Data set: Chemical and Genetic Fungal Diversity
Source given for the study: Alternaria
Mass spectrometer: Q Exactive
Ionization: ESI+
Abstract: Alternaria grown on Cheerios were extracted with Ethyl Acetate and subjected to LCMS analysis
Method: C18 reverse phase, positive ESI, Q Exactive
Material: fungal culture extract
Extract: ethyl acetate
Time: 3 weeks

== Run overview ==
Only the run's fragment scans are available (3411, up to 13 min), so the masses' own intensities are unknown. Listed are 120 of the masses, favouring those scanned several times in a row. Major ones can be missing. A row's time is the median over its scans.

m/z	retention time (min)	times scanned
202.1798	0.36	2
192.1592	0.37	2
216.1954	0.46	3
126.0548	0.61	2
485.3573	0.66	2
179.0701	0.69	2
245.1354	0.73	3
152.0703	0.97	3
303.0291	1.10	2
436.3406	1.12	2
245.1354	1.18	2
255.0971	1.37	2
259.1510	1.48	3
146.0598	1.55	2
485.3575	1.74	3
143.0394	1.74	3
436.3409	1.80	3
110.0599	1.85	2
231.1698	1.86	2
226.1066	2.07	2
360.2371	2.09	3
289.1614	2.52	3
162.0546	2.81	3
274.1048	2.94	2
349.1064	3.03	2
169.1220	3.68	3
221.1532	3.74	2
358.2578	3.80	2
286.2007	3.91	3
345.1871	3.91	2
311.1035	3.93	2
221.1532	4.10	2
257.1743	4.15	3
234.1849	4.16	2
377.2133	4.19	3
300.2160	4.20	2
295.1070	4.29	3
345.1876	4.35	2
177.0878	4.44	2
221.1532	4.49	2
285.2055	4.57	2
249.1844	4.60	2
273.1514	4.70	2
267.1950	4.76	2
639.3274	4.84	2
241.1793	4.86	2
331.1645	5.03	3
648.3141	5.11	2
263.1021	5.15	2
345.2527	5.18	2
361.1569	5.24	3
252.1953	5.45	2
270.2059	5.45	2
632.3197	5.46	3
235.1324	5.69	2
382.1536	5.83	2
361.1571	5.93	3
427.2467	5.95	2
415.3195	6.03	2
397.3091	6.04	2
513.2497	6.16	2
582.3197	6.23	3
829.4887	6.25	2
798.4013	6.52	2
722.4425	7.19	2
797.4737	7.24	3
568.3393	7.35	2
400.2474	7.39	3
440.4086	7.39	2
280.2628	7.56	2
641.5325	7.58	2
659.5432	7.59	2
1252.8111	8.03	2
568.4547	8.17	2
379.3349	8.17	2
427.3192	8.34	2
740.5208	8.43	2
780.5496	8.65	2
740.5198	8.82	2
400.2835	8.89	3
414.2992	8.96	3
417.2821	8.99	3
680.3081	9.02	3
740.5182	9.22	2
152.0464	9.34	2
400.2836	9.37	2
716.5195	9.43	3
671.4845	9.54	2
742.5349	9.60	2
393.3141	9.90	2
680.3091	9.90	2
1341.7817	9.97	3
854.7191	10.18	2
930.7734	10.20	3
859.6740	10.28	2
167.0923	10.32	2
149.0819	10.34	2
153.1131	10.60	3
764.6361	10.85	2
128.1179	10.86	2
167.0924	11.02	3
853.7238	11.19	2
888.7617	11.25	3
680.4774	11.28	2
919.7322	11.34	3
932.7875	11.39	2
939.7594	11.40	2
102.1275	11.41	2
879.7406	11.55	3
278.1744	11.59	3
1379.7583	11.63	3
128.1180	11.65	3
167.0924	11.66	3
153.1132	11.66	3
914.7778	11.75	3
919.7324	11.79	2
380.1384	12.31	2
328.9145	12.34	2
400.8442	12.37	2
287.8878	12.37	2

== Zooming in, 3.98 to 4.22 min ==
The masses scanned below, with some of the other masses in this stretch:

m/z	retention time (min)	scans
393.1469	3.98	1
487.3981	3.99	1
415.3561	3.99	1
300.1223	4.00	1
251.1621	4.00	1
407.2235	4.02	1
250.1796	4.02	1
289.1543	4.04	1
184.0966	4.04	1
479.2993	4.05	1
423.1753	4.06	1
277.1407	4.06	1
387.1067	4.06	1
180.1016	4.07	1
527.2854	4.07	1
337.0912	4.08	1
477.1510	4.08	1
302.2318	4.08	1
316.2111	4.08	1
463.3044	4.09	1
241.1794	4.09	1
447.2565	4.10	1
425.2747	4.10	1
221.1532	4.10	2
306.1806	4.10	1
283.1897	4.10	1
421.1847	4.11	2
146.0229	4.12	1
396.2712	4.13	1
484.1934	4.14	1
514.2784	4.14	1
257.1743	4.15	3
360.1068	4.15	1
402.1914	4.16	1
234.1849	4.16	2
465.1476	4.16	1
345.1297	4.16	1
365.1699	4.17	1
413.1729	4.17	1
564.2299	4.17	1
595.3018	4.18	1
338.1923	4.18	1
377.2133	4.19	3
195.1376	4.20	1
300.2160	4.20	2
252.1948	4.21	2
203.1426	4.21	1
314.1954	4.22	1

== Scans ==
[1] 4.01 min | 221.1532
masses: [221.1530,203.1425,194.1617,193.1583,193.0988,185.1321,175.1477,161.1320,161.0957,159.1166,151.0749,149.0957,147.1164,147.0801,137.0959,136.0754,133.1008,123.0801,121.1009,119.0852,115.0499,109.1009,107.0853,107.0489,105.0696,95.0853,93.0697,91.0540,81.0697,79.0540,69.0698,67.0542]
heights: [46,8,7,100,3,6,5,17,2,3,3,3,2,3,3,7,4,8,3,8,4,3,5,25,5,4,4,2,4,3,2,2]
The ion is C14H21O2+. Estimated probability 1.00.
Annotated peaks: 81.0697 C6H9+ (C8H12O2 lost); 95.0853 C7H11+ (C7H10O2 lost); 105.0696 C8H9+ (C6H12O2 lost); 107.0489 C7H7O+ (C7H14O lost); 107.0853 C8H11+ (C6H10O2 lost); 119.0852 C9H11+ (C5H10O2 lost); 123.0801 C8H11O+ (C6H10O lost); 161.1320 C12H17+ (C2H4O2 lost); 175.1477 C13H19+ (CH2O2 lost); 185.1321 C14H17+ (2 H2O lost); 193.1583 C13H21O+ (CO lost); 203.1425 C14H19O+ (H2O lost); 221.1530 C14H21O2+ (precursor)

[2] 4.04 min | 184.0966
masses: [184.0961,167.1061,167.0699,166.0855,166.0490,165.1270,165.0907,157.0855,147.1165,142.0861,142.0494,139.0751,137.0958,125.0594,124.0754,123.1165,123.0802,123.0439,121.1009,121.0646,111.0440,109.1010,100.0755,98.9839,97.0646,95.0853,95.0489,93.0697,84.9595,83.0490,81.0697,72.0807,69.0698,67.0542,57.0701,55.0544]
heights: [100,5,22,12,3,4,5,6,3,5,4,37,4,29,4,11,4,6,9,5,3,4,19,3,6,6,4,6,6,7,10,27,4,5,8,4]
Likely formula C9H13NO3 ([M+H]+, ion C9H14NO3+). Estimated probability 0.84.
Annotated peaks: 55.0544 C4H7+ (C5H7NO3 lost); 57.0701 C4H9+ (C5H5NO3 lost); 67.0542 C5H7+ (C4H7NO3 lost); 69.0698 C5H9+ (C4H5NO3 lost); 72.0807 C4H10N+ (C5H4O3 lost); 81.0697 C6H9+ (C3H5NO3 lost); 83.0490 C5H7O+ (C4H7NO2 lost); 93.0697 C7H9+ (C2H5NO3 lost); 95.0489 C6H7O+ (C3H7NO2 lost); 95.0853 C7H11+ (C2H3NO3 lost); 97.0646 C6H9O+ (C3H5NO2 lost); 100.0755 C5H10NO+ (C4H4O2 lost); 109.1010 C8H13+ (CHNO3 lost); 111.0440 C6H7O2+ (C3H7NO lost); 121.0646 C8H9O+ (CH5NO2 lost); 123.0439 C7H7O2+ (C2H7NO lost); 123.0802 C8H11O+ (CH3NO2 lost); 124.0754 C7H10NO+ (C2H4O2 lost); 125.0594 C7H9O2+ (C2H5NO lost); 139.0751 C8H11O2+ (CH3NO lost); 142.0494 C6H8NO3+ (C3H6 lost); 142.0861 C7H12NO2+ (C2H2O lost); 157.0855 C8H13O3+ (HCN lost); 166.0855 C9H12NO2+ (H2O lost); 167.0699 C9H11O3+ (NH3 lost); 184.0961 C9H14NO3+ (precursor)
Structure candidates for C9H13NO3 [M+H]+, most likely first: 3-Aipta, CC(=O)C1=C(O)C(C(C)C)NC1=O 0.25; 5-ethyl-3-(1-hydroxyethylidene)piperidine-2,4-dione, CCC1CNC(=O)C(=C(C)O)C1=O 0.09; none of these 0.66

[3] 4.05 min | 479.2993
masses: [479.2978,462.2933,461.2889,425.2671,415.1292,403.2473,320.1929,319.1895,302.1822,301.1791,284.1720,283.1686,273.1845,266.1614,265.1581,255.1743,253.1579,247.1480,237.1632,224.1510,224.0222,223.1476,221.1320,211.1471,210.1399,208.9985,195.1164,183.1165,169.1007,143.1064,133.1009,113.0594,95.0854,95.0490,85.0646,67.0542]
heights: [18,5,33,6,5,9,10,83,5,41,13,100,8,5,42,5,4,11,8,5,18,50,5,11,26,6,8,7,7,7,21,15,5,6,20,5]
Likely formula C27H42O7 ([M+H]+, ion C27H43O7+). Estimated probability 0.99. Class: Steroids and steroid derivatives.
Annotated peaks: 67.0542 C5H7+; 85.0646 C5H9O+; 95.0490 C6H7O+; 95.0854 C7H11+; 113.0594 C6H9O2+; 133.1009 C10H13+; 143.1064 C8H15O2+; 169.1007 C13H13+; 183.1165 C14H15+; 195.1164 C15H15+; 210.1399 C16H18+•; 211.1471 C16H19+; 221.1320 C17H17+; 223.1476 C17H19+; 237.1632 C18H21+; 247.1480 C19H19+; 253.1579 C18H21O+; 255.1743 C18H23O+; 273.1845 C18H25O2+; 301.1791 C19H25O3+ (C8H18O4 lost); 319.1895 C19H27O4+ (C8H16O3 lost); 403.2473 C24H35O5+ (C3H8O2 lost); 425.2671 C27H37O4+ (3 H2O lost); 461.2889 C27H41O6+ (H2O lost); 479.2978 C27H43O7+ (precursor)

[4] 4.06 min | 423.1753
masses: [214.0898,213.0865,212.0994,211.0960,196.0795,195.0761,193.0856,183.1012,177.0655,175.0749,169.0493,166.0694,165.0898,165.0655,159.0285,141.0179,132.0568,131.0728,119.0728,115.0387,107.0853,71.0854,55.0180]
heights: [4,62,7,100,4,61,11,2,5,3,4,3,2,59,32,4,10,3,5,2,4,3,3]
Likely formula C20H26N2O8 ([M+H]+, ion C20H27N2O8+). Estimated probability 0.76.
Annotated peaks: 107.0853 C8H11+; 132.0568 C9H8O+•; 141.0179 C6H5O4+; 159.0285 C6H7O5+; 165.0655 C8H9N2O2+; 177.0655 C9H9N2O2+; 193.0856 C11H13O3+; 195.0761 C9H11N2O3+; 211.0960 C11H15O4+; 213.0865 C9H13N2O4+

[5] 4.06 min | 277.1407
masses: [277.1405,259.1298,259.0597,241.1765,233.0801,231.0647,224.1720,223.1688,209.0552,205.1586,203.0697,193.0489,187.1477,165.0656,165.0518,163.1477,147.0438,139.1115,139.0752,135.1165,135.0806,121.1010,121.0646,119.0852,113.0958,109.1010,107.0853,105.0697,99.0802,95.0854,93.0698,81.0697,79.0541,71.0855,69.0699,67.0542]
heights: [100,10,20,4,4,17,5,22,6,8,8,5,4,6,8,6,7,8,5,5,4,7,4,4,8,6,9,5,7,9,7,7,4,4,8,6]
The ion is C14H22NaO4+. Another ion of the same compound would help confirm this. Estimated probability 0.96.
Annotated peaks: 67.0542 C5H7+; 69.0699 C5H9+; 71.0855 C5H11+; 79.0541 C6H7+ (C8H15NaO4 lost); 81.0697 C6H9+ (C8H13NaO4 lost); 93.0698 C7H9+ (C7H13NaO4 lost); 95.0854 C7H11+ (C7H11NaO4 lost); 99.0802 C6H11O+ (C8H11NaO3 lost); 105.0697 C8H9+ (C6H13NaO4 lost); 107.0853 C8H11+ (C6H11NaO4 lost); 109.1010 C8H13+ (C6H9NaO4 lost); 113.0958 C7H13O+ (C7H9NaO3 lost); 119.0852 C9H11+ (C5H11NaO4 lost); 121.0646 C8H9O+ (C6H13NaO3 lost); 121.1010 C9H13+ (C5H9NaO4 lost); 135.0806 C9H11O+ (C5H11NaO3 lost); 135.1165 C10H15+ (C4H7NaO4 lost); 139.0752 C8H11O2+ (C6H11NaO2 lost); 139.1115 C9H15O+ (C5H7NaO3 lost); 147.0438 C9H7O2+; 163.1477 C12H19+ (C2H3NaO4 lost); 165.0518 C7H10NaO3+ (C7H12O lost); 259.1298 C14H20NaO3+ (H2O lost); 277.1405 C14H22NaO4+ (precursor)

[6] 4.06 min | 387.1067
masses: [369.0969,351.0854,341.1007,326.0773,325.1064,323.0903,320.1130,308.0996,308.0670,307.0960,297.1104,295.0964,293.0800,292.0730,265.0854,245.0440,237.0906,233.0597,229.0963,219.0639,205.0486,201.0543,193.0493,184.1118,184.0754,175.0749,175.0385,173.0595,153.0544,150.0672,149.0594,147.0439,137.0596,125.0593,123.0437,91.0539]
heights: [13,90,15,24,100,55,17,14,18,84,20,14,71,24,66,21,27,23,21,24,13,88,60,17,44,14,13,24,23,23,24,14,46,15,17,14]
Ion C20H19O8+; neutral C20H18O8, RDBE 12; structure open.
Annotated peaks: 91.0539 C7H7+; 123.0437 C7H7O2+; 125.0593 C7H9O2+; 137.0596 C8H9O2+; 147.0439 C9H7O2+; 149.0594 C9H9O2+; 150.0672 C9H10O2+•; 153.0544 C8H9O3+; 173.0595 C11H9O2+; 175.0385 C10H7O3+; 175.0749 C11H11O2+; 193.0493 C10H9O4+ (C10H10O4 lost); 201.0543 C12H9O3+ (C8H10O5 lost); 205.0486 C11H9O4+ (C9H10O4 lost); 219.0639 C12H11O4+ (C8H8O4 lost); 233.0597 C16H9O2+ (C4H10O6 lost); 237.0906 C16H13O2+ (C4H6O6 lost); 245.0440 C13H9O5+ (C7H10O3 lost); 265.0854 C17H13O3+ (C3H6O5 lost); 292.0730 C18H12O4+•; 293.0800 C18H13O4+ (C2H6O4 lost); 295.0964 C18H15O4+ (C2H4O4 lost); 307.0960 C19H15O4+ (CH4O4 lost); 308.0670 C18H12O5+•; 323.0903 C19H15O5+ (CH2O2 + H2O lost); 325.1064 C19H17O5+ (CH2O3 lost); 326.0773 C18H14O6+•; 341.1007 C19H17O6+ (CH2O2 lost); 351.0854 C20H15O6+ (2 H2O lost); 369.0969 C20H17O7+ (H2O lost)

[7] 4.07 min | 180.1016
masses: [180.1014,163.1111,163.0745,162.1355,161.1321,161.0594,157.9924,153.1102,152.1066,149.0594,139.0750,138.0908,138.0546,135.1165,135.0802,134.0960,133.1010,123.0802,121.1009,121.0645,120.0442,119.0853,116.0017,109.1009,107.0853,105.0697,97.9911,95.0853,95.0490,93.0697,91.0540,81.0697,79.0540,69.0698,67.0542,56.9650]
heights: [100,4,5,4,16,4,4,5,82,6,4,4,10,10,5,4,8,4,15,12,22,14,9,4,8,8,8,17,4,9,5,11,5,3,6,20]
Likely formula C10H13NO2 ([M+H]+, ion C10H14NO2+). Estimated probability 0.91.
Annotated peaks: 67.0542 C5H7+ (C5H7NO2 lost); 69.0698 C5H9+ (C5H5NO2 lost); 79.0540 C6H7+ (C4H7NO2 lost); 81.0697 C6H9+ (C4H5NO2 lost); 91.0540 C7H7+ (C3H7NO2 lost); 93.0697 C7H9+ (C3H5NO2 lost); 95.0490 C6H7O+ (C4H7NO lost); 95.0853 C7H11+ (C3H3NO2 lost); 105.0697 C8H9+ (C2H5NO2 lost); 107.0853 C8H11+ (C2H3NO2 lost); 109.1009 C8H13+ (C2HNO2 lost); 119.0853 C9H11+ (CH3NO2 lost); 120.0442 C7H6NO+ (C3H8O lost); 121.0645 C8H9O+ (C2H5NO lost); 121.1009 C9H13+ (CHNO2 lost); 123.0802 C8H11O+ (C2H3NO lost); 134.0960 C9H12N+ (CH2O2 lost); 135.0802 C9H11O+ (CH3NO lost); 138.0546 C7H8NO2+ (C3H6 lost); 138.0908 C8H12NO+ (C2H2O lost); 139.0750 C8H11O2+ (C2H3N lost); 149.0594 C9H9O2+ (CH5N lost); 152.1066 C9H14NO+ (CO lost); 163.0745 C10H11O2+ (NH3 lost); 180.1014 C10H14NO2+ (precursor)
Structure candidates for C10H13NO2 [M+H]+, most likely first: fusaric acid, CCCCc1ccc(C(=O)O)nc1 0.48; none of these 0.52

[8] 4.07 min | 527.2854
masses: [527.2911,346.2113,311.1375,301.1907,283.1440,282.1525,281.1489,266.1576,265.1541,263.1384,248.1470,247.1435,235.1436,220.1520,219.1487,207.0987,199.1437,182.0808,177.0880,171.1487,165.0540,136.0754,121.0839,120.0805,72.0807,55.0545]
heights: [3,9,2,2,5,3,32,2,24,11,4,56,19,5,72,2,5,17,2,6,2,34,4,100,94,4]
Tentatively Bilaid B, CC(C)C(NC(=O)C(N)Cc1ccccc1)C(=O)NC(C(=O)NC(Cc1ccc(O)cc1)C(=O)O)C(C)C or a related isomer (C28H38N4O6, [M+H]+). Estimated probability 0.63. Class: Carboxylic acids and derivatives.
Annotated peaks: 55.0545 C4H7+; 72.0807 C4H10N+; 120.0805 C8H10N+; 136.0754 C8H10NO+; 171.1487 C9H19N2O+; 182.0808 C9H12NO3+; 199.1437 C10H19N2O2+; 219.1487 C13H19N2O+; 235.1436 C13H19N2O2+; 247.1435 C14H19N2O2+; 263.1384 C14H19N2O3+; 265.1541 C14H21N2O3+; 281.1489 C14H21N2O4+; 283.1440 C17H19N2O2+; 346.2113 C19H28N3O3+ (C9H11NO3 lost); 527.2911 C28H39N4O6+ (precursor)

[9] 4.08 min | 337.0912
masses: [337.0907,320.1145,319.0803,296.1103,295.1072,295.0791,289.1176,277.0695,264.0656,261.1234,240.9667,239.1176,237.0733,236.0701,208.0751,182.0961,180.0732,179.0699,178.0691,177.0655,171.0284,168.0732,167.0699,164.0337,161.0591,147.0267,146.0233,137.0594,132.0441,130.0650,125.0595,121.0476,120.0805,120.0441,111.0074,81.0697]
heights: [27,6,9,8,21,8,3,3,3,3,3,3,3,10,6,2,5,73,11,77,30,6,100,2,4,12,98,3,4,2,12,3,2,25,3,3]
Tentatively peniphenone E, CC(=O)c1cc(C)c(O)c(CC2=C(O)C(CC(=O)O)OC2=O)c1O (C16H16O8, [M+H]+).

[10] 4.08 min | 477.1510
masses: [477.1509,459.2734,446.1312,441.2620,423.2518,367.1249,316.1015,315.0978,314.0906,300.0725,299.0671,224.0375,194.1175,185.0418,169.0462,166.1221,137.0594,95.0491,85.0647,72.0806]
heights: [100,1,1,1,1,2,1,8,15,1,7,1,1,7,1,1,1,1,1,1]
Likely formula C25H26O8 ([M+Na]+, ion C25H26NaO8+). Estimated probability 0.92. Class: Benzene and substituted derivatives.
Annotated peaks: 95.0491 C6H7O+; 169.0462 C6H10NaO4+; 185.0418 C6H10NaO5+; 299.0671 C18H12NaO3+ (C7H14O5 lost); 314.0906 C19H15NaO3+•; 315.0978 C19H16NaO3+ (C6H10O5 lost); 477.1509 C25H26NaO8+ (precursor)
Structure candidates for C25H26O8 [M+Na]+, most likely first: Methyl-terfestatin A, COc1c(OC2OC(CO)C(O)C(O)C2O)c(-c2ccccc2)cc(O)c1-c1ccccc1 0.24; COc1cc(-c2ccccc2)c(OC2OC(CO)C(O)C(O)C2O)c(O)c1-c1ccccc1 0.04; none of these 0.72

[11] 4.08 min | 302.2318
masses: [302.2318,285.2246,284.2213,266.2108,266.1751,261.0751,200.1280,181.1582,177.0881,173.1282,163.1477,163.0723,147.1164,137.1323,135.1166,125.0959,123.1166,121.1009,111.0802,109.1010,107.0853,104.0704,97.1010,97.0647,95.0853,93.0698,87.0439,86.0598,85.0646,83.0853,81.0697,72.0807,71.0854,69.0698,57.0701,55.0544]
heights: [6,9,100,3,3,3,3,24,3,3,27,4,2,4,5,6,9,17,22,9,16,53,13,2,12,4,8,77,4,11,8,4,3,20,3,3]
Likely formula C16H31NO4 ([M+H]+, ion C16H32NO4+). Estimated probability 0.98. Class: Carboxylic acids and derivatives.
Annotated peaks: 69.0698 C5H9+; 81.0697 C6H9+; 83.0853 C6H11+; 86.0598 C4H8NO+; 87.0439 C4H7O2+; 93.0698 C7H9+; 95.0853 C7H11+; 97.1010 C7H13+; 104.0704 C4H10NO2+ (C12H22O2 lost); 107.0853 C8H11+; 109.1010 C8H13+ (C8H19NO4 lost); 111.0802 C7H11O+ (C9H21NO3 lost); 121.1009 C9H13+; 123.1166 C9H15+ (C7H17NO4 lost); 125.0959 C8H13O+ (C8H19NO3 lost); 135.1166 C10H15+; 137.1323 C10H17+ (C6H15NO4 lost); 163.1477 C12H19+; 181.1582 C12H21O+ (C4H11NO3 lost); 284.2213 C16H30NO3+ (H2O lost); 302.2318 C16H32NO4+ (precursor)

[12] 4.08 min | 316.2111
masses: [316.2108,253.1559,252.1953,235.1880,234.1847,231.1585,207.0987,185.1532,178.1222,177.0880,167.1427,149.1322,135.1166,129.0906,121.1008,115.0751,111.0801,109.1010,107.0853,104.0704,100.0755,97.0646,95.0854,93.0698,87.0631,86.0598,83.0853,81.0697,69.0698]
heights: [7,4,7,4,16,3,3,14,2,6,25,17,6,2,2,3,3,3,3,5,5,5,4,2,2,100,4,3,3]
Likely formula C16H29NO5 ([M+H]+, ion C16H30NO5+). Estimated probability 0.99. Class: Carboxylic acids and derivatives.
Annotated peaks: 83.0853 C6H11+; 86.0598 C4H8NO+; 95.0854 C7H11+; 97.0646 C6H9O+; 100.0755 C5H10NO+; 104.0704 C4H10NO2+; 135.1166 C10H15+ (C6H15NO5 lost); 149.1322 C11H17+ (C5H13NO5 lost); 167.1427 C11H19O+ (C5H11NO4 lost); 185.1532 C11H21O2+ (C5H9NO3 lost); 234.1847 C15H24NO+; 252.1953 C15H26NO2+ (CH2O2 + H2O lost); 316.2108 C16H30NO5+ (precursor)
Structure candidates for C16H29NO5 [M+H]+, most likely first: O=C(O)CCCCCCCCCCC(=O)NCCCC(=O)O (in silico) 0.11; none of these 0.89

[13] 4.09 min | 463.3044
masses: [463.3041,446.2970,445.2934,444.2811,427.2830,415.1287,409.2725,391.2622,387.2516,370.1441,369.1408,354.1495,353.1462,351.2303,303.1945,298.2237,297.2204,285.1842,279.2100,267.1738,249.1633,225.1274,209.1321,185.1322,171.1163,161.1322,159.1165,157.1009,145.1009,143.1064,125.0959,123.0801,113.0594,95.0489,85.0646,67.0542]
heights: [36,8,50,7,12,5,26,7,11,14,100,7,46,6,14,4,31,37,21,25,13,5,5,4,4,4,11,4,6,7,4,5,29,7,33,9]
Tentative composition C27H43O6+. Estimated probability 0.83. Class: Steroids and steroid derivatives.
Annotated peaks: 67.0542 C5H7+; 85.0646 C5H9O+; 95.0489 C6H7O+; 113.0594 C6H9O2+; 123.0801 C8H11O+; 125.0959 C8H13O+; 143.1064 C8H15O2+; 145.1009 C11H13+; 157.1009 C12H13+; 159.1165 C12H15+; 161.1322 C12H17+; 171.1163 C13H15+; 185.1322 C14H17+; 209.1321 C16H17+; 225.1274 C16H17O+; 249.1633 C19H21+; 285.1842 C19H25O2+ (C8H18O4 lost); 297.2204 C21H29O+ (C6H14O5 lost); 303.1945 C19H27O3+ (C8H16O3 lost); 351.2303 C24H31O2+; 387.2516 C24H35O4+ (C3H8O2 lost); 391.2622 C27H35O2+; 409.2725 C27H37O3+ (3 H2O lost); 427.2830 C27H39O4+ (2 H2O lost); 445.2934 C27H41O5+ (H2O lost); 463.3041 C27H43O6+ (precursor)

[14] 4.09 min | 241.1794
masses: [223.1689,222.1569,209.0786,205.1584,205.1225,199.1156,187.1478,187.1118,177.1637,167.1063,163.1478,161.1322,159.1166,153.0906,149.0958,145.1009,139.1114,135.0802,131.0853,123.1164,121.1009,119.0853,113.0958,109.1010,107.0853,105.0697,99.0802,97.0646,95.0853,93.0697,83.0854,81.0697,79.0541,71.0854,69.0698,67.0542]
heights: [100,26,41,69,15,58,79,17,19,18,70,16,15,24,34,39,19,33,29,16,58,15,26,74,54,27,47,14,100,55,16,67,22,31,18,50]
The ion is C14H25O3+. Estimated probability 0.99.
Annotated peaks: 67.0542 C5H7+ (C9H18O3 lost); 69.0698 C5H9+ (C9H16O3 lost); 71.0854 C5H11+ (C9H14O3 lost); 79.0541 C6H7+ (C8H18O3 lost); 81.0697 C6H9+ (C8H16O3 lost); 83.0854 C6H11+ (C8H14O3 lost); 93.0697 C7H9+ (C7H16O3 lost); 95.0853 C7H11+ (C7H14O3 lost); 97.0646 C6H9O+ (C8H16O2 lost); 99.0802 C6H11O+ (C8H14O2 lost); 105.0697 C8H9+; 107.0853 C8H11+ (C6H14O3 lost); 109.1010 C8H13+ (C6H12O3 lost); 113.0958 C7H13O+ (C7H12O2 lost); 119.0853 C9H11+; 121.1009 C9H13+ (C5H12O3 lost); 123.1164 C9H15+ (C5H10O3 lost); 131.0853 C10H11+; 139.1114 C9H15O+ (C5H10O2 lost); 145.1009 C11H13+; 153.0906 C9H13O2+ (C5H12O lost); 159.1166 C12H15+; 161.1322 C12H17+; 163.1478 C12H19+ (C2H6O3 lost); 167.1063 C10H15O2+ (C4H10O lost); 177.1637 C13H21+ (CH2O2 + H2O lost); 187.1478 C14H19+ (3 H2O lost); 205.1584 C14H21O+ (2 H2O lost); 223.1689 C14H23O2+ (H2O lost)

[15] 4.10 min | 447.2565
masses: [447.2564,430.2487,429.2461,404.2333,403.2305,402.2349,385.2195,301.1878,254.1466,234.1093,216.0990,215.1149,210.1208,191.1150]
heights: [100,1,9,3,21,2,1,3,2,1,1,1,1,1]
Likely formula C21H36N4O5 ([M+Na]+, ion C21H36N4NaO5+). Estimated probability 0.96.
Annotated peaks: 191.1150 C9H16N2NaO+; 210.1208 C8H17N3NaO2+; 215.1149 C11H16N2NaO+; 216.0990 C11H15NNaO2+; 254.1466 C10H21N3NaO3+ (C11H15NO2 lost); 301.1878 C16H26N2NaO2+ (C5H10N2O3 lost); 385.2195 C19H30N4NaO3+ (C2H6O2 lost); 402.2349 C20H33N3NaO4+ (CH3NO lost); 403.2305 C19H32N4NaO4+ (C2H4O lost); 429.2461 C21H34N4NaO4+ (H2O lost); 447.2564 C21H36N4NaO5+ (precursor)

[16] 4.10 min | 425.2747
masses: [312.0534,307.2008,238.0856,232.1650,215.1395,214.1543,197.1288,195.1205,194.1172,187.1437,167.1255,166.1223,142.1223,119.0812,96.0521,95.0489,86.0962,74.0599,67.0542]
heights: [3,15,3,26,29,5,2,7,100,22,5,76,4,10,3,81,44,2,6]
Appears at about the same time as scan 15, and the two masses fit one molecule, C21H36N4O5, as [M+Na]+ there and [M+H]+ here. So this ion is probably C21H37N4O5+.
Annotated peaks: 67.0542 C5H7+; 86.0962 C5H12N+; 95.0489 C6H7O+; 119.0812 C4H11N2O2+; 142.1223 C8H16NO+; 166.1223 C10H16NO+; 187.1437 C9H19N2O2+; 194.1172 C11H16NO2+; 214.1543 C10H20N3O2+; 215.1395 C10H19N2O3+; 232.1650 C10H22N3O3+ (C11H15NO2 lost); 307.2008 C17H27N2O3+ (C4H10N2O2 lost)

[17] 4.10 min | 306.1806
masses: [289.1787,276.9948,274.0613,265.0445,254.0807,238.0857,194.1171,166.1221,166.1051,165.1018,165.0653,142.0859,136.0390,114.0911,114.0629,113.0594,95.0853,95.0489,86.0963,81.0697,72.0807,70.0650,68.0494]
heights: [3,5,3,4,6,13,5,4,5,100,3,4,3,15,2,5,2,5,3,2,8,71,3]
Tentative composition C16H24N3O3+. Estimated probability 0.83.
Annotated peaks: 70.0650 C4H8N+; 72.0807 C4H10N+; 95.0489 C6H7O+; 113.0594 C6H9O2+ (C10H15N3O lost); 114.0911 C6H12NO+ (C10H12N2O2 lost); 142.0859 C7H12NO2+ (C9H12N2O lost); 165.1018 C9H13N2O+ (C7H11NO2 lost); 166.1221 C10H16NO+ (C6H8N2O2 lost); 194.1171 C11H16NO2+ (C5H8N2O lost)

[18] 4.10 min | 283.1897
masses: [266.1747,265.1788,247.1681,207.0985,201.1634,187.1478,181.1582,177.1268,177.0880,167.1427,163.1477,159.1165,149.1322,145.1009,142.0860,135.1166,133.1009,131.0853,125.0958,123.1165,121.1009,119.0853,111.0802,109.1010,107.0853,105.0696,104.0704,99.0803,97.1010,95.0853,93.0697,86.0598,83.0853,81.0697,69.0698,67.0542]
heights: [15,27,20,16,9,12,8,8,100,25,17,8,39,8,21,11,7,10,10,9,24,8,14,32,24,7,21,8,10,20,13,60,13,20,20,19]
Likely formula C16H26O4 ([M+H]+, ion C16H27O4+). Estimated probability 0.76.
Annotated peaks: 67.0542 C5H7+; 69.0698 C5H9+; 81.0697 C6H9+; 83.0853 C6H11+; 93.0697 C7H9+ (C9H18O4 lost); 95.0853 C7H11+ (C9H16O4 lost); 97.1010 C7H13+ (C9H14O4 lost); 99.0803 C6H11O+ (C10H16O3 lost); 105.0696 C8H9+ (C8H18O4 lost); 107.0853 C8H11+ (C8H16O4 lost); 109.1010 C8H13+ (C8H14O4 lost); 111.0802 C7H11O+ (C9H16O3 lost); 119.0853 C9H11+ (C7H16O4 lost); 121.1009 C9H13+ (C7H14O4 lost); 123.1165 C9H15+ (C7H12O4 lost); 125.0958 C8H13O+ (C8H14O3 lost); 131.0853 C10H11+; 133.1009 C10H13+ (C6H14O4 lost); 135.1166 C10H15+ (C6H12O4 lost); 145.1009 C11H13+; 149.1322 C11H17+ (C5H10O4 lost); 163.1477 C12H19+ (C4H8O4 lost); 167.1427 C11H19O+ (C5H8O3 lost); 177.1268 C12H17O+ (C4H10O3 lost); 181.1582 C12H21O+ (C4H6O3 lost); 187.1478 C14H19+; 201.1634 C15H21+; 247.1681 C16H23O2+ (2 H2O lost); 265.1788 C16H25O3+ (H2O lost)

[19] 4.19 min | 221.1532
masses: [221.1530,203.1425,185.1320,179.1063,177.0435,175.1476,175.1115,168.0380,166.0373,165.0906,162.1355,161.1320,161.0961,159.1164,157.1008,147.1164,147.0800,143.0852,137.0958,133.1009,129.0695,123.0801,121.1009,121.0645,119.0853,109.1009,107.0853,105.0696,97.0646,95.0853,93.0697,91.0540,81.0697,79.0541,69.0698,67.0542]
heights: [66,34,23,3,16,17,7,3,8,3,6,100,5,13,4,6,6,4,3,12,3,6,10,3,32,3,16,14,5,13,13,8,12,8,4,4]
The ion is C14H21O2+. Estimated probability 1.00.
Annotated peaks: 67.0542 C5H7+ (C9H14O2 lost); 69.0698 C5H9+ (C9H12O2 lost); 79.0541 C6H7+ (C8H14O2 lost); 81.0697 C6H9+ (C8H12O2 lost); 91.0540 C7H7+ (C7H14O2 lost); 93.0697 C7H9+ (C7H12O2 lost); 95.0853 C7H11+ (C7H10O2 lost); 97.0646 C6H9O+ (C8H12O lost); 105.0696 C8H9+ (C6H12O2 lost); 107.0853 C8H11+ (C6H10O2 lost); 119.0853 C9H11+ (C5H10O2 lost); 121.1009 C9H13+ (C5H8O2 lost); 123.0801 C8H11O+ (C6H10O lost); 133.1009 C10H13+ (C4H8O2 lost); 147.0800 C10H11O+ (C4H10O lost); 147.1164 C11H15+ (C3H6O2 lost); 159.1164 C12H15+ (C2H6O2 lost); 161.0961 C11H13O+ (C3H8O lost); 161.1320 C12H17+ (C2H4O2 lost); 175.1115 C12H15O+ (C2H6O lost); 175.1476 C13H19+ (CH2O2 lost); 185.1320 C14H17+ (2 H2O lost); 203.1425 C14H19O+ (H2O lost); 221.1530 C14H21O2+ (precursor)

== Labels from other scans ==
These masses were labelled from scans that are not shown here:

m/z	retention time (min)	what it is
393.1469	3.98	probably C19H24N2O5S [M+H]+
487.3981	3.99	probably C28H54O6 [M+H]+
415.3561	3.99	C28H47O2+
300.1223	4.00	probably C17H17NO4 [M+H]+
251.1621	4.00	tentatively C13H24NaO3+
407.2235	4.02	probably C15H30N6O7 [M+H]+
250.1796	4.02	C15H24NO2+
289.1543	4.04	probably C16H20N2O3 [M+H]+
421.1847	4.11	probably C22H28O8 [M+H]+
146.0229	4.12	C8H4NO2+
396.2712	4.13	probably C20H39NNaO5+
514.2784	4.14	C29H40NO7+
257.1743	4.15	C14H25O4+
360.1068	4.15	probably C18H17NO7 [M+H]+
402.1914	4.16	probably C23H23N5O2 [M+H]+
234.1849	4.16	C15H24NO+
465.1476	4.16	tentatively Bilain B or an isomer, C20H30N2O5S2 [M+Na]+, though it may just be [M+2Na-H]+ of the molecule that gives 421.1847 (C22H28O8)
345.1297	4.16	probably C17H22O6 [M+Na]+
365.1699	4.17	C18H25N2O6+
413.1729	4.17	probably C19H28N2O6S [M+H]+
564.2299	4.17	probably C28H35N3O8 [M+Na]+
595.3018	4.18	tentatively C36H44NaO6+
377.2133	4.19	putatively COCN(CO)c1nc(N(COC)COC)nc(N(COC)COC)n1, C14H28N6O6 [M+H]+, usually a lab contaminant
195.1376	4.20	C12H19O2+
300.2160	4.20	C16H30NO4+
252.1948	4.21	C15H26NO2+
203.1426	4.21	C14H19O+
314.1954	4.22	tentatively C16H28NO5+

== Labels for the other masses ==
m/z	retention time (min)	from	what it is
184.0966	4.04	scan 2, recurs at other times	probably C9H13NO3 [M+H]+ (perhaps background, or a peak's tail)
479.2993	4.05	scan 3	probably C27H42O7 [M+H]+
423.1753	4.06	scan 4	probably C20H26N2O8 [M+H]+
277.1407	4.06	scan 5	probably C14H22NaO4+
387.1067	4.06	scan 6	C20H19O8+
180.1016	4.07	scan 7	probably C10H13NO2 [M+H]+
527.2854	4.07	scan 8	tentatively Bilaid B or an isomer, C28H38N4O6 [M+H]+
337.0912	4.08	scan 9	tentatively peniphenone E, C16H16O8 [M+H]+
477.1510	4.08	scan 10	probably C25H26O8 [M+Na]+
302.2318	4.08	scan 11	probably C16H31NO4 [M+H]+
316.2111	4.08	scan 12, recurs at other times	probably C16H29NO5 [M+H]+ (perhaps background, or a peak's tail)
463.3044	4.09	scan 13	tentatively C27H43O6+
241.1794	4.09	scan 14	C14H25O3+
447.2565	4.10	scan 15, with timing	probably [M+Na]+ of the molecule that gives 425.2747 (C21H36N4O5)
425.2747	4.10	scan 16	probably C21H36N4O5 [M+H]+
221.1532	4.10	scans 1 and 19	C14H21O2+
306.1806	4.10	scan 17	tentatively C16H24N3O3+
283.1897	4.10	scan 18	probably C16H26O4 [M+H]+
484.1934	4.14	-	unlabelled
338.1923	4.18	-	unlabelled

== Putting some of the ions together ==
- At 4.10 min, 2 masses probably come from one molecule, C21H36N4O5: 425.2747 [M+H]+ and 447.2565 [M+Na]+.